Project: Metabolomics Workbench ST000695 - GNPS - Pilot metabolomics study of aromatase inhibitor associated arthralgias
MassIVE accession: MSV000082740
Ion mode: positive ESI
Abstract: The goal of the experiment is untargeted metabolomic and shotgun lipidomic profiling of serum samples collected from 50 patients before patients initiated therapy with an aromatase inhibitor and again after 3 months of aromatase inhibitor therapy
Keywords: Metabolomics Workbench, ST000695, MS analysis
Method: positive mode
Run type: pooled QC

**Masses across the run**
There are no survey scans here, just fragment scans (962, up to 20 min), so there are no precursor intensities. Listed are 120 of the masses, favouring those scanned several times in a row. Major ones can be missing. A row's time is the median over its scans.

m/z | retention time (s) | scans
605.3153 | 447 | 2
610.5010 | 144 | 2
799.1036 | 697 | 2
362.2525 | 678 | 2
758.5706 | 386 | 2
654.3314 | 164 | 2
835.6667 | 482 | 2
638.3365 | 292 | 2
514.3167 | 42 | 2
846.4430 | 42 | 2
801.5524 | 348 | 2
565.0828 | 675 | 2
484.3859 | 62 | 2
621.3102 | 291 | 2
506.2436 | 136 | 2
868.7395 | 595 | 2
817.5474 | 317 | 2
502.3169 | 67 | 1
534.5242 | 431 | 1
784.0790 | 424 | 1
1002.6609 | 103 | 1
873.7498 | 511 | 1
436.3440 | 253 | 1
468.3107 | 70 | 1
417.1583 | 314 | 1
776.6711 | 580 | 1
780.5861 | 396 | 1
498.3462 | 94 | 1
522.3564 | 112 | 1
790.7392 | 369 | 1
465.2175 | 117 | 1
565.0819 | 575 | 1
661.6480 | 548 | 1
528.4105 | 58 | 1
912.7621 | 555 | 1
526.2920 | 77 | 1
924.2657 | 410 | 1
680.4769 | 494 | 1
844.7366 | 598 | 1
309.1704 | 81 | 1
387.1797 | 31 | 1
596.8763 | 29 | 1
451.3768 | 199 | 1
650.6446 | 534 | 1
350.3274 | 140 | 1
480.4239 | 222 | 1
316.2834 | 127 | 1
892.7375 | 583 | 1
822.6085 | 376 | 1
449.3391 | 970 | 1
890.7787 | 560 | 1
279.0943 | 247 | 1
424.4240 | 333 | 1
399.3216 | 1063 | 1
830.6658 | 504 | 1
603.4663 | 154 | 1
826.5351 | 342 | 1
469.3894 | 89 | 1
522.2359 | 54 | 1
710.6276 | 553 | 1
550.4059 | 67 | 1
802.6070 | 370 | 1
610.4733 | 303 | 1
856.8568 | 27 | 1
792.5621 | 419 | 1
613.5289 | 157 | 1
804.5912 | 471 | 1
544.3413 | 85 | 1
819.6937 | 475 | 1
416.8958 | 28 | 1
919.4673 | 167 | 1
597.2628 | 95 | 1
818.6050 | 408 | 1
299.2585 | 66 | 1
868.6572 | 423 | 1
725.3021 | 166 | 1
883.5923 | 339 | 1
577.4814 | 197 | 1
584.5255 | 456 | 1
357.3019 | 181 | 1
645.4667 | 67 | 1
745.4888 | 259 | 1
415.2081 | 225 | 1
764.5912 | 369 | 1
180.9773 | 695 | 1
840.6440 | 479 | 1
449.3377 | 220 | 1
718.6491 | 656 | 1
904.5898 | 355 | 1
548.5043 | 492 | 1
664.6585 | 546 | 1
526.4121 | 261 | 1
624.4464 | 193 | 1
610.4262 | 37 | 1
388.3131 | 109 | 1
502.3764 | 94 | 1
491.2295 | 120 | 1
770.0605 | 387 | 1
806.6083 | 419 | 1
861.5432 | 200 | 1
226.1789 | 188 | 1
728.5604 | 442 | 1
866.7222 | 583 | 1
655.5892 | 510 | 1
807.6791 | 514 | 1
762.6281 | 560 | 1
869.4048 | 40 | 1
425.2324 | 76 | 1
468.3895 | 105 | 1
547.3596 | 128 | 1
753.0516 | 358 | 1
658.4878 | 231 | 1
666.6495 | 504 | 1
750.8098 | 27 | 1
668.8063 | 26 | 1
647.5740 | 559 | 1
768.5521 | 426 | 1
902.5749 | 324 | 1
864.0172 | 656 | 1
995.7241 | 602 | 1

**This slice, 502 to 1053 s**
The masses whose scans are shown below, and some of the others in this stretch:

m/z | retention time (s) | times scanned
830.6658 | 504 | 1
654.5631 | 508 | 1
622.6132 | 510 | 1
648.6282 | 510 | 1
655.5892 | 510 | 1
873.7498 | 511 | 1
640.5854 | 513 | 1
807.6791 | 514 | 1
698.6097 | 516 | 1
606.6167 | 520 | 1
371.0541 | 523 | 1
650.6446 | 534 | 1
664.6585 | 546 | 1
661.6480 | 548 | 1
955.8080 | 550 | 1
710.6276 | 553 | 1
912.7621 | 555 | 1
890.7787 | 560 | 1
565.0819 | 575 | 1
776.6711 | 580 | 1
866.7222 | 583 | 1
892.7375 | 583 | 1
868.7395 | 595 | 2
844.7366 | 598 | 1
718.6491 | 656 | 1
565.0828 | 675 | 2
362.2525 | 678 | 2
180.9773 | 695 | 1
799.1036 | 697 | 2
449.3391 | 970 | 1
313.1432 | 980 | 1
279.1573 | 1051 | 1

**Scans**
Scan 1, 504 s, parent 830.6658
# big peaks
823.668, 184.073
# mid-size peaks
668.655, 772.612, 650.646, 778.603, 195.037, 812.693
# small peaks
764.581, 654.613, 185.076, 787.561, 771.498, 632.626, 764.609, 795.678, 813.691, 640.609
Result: Lipid: PC 39:1 (C47H92NO8P, [M+H]+).
Fragment ions:
- 668.655: C42H86NO4+
- 650.646: C42H84NO3+
- 184.073: C5H15NO4P+

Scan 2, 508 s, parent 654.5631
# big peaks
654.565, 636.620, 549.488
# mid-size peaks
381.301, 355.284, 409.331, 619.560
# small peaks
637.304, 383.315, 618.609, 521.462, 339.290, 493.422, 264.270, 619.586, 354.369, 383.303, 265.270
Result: Best ion formula, uncertain: C39H76NO6+. Likely class: Glycerolipids.
Fragment ions:
- 654.565: precursor
- 619.560: C39H73NO4+•
- 549.488: C35H65O4+
- 409.331: C25H45O4+
- 383.315: C23H43O4+
- 381.301: C23H41O4+
- 355.284: C21H39O4+
- 339.290: C21H39O3+
- 264.270: C18H34N+

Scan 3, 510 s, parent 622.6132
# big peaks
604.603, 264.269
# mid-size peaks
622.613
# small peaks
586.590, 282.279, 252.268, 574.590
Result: Level 3: Cer 18:1;O2/22:0 | C40H79NO3 | [M+H]+.
Fragment ions:
- 622.613: precursor
- 604.603: C40H78NO2+
- 586.590: C40H76NO+
- 282.279: C18H36NO+
- 264.269: C18H34N+

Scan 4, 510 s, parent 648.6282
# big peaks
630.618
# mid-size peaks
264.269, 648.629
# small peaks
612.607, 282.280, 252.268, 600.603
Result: Fragments are those of a ceramide. Mass fits Cer 18:1;O2/24:1, C42H81NO3, as [M+H]+.
Fragment ions:
- 648.629: precursor
- 630.618: C42H80NO2+
- 612.607: C42H78NO+
- 282.280: C18H36NO+
- 264.269: C18H34N+

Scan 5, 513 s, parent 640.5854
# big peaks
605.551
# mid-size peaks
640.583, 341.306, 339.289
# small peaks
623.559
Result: Ion C39H78NO5+, likely [M+NH4]+ of C39H74O5; structure open. Likely class: Glycerolipids.
Fragment ions:
- 640.583: precursor
- 623.559: C39H75O5+
- 605.551: C39H73O4+
- 341.306: C21H41O3+
- 339.289: C21H39O3+

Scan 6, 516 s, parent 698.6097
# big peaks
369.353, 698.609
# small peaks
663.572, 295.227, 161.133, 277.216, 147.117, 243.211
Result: Ion C45H80NO4+, likely [M+NH4]+ of C45H76O4; structure open. Likely class: Steroids and steroid derivatives.
Fragment ions:
- 698.609: precursor
- 663.572: C45H75O3+
- 369.353: C27H45+
- 295.227: C18H31O3+

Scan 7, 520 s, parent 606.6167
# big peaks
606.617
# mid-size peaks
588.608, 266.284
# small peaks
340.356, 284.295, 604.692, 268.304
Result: Ion formula C40H80NO2+; adduct and structure open. Likely class: Sphingolipids.
Fragment ions:
- 606.617: precursor
- 588.608: C40H78NO+
- 284.295: C18H38NO+
- 266.284: C18H36N+

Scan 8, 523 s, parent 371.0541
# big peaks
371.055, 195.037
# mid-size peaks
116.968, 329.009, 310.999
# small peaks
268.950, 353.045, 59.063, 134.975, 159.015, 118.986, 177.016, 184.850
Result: Likely metal adduct ion.

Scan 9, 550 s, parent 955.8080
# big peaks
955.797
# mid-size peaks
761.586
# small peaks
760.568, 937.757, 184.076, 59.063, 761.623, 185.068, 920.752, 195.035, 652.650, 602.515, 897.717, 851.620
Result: Best ion formula, uncertain: C59H107N2O7+. Another ion of the same compound would help confirm this.

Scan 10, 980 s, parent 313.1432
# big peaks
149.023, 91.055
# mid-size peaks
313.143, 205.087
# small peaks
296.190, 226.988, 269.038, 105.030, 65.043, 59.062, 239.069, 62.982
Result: [M+H]+ of C19H20O4; probably Benzyl butyl phthalate, CCCCOC(=O)c1ccccc1C(=O)OCc1ccccc1 or a near isomer. Likely class: Benzene and substituted derivatives.
Fragment ions:
- 313.143: precursor
- 205.087: C12H13O3+
- 149.023: C8H5O3+
- 91.055: C7H7+
Possible structures for C19H20O4 [M+H]+ (probability):
- 44% Benzyl butyl phthalate, CCCCOC(=O)c1ccccc1C(=O)OCc1ccccc1
- 56% other

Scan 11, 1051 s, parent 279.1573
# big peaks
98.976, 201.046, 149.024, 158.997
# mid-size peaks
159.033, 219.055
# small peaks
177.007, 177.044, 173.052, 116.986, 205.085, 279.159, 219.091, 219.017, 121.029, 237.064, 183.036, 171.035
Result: Likely calcium adduct ion: CaC10H27N2O4+.

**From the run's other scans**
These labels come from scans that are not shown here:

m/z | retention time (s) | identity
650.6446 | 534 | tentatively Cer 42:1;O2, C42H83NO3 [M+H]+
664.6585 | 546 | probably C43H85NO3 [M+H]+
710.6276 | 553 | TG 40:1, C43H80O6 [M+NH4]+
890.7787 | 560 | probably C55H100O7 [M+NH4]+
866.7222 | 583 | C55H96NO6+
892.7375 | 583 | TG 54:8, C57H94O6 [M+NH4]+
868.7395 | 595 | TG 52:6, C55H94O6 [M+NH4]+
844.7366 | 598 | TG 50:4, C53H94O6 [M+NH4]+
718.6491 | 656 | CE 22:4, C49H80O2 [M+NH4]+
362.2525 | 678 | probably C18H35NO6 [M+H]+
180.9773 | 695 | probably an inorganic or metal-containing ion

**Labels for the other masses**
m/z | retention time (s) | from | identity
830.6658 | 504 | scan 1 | PC 39:1, C47H92NO8P [M+H]+
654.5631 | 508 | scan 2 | tentatively C39H76NO6+
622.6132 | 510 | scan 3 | Cer 18:1;O2/22:0, C40H79NO3 [M+H]+
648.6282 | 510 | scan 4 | Cer 18:1;O2/24:1, C42H81NO3 [M+H]+
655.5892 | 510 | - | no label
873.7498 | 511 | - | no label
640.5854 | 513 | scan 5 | probably C39H74O5 [M+NH4]+
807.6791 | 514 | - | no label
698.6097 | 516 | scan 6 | probably C45H76O4 [M+NH4]+
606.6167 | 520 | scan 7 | C40H80NO2+
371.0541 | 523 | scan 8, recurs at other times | probably a metal adduct ion (perhaps background, or a peak's tail)
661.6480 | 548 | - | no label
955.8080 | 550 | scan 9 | tentatively C59H107N2O7+
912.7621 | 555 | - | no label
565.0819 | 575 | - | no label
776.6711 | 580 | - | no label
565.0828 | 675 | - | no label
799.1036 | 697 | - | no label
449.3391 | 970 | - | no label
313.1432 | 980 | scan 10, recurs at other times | likely Benzyl butyl phthalate or an isomer, C19H20O4 [M+H]+, usually a lab contaminant (perhaps background, or a peak's tail)
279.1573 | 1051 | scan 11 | probably a calcium adduct ion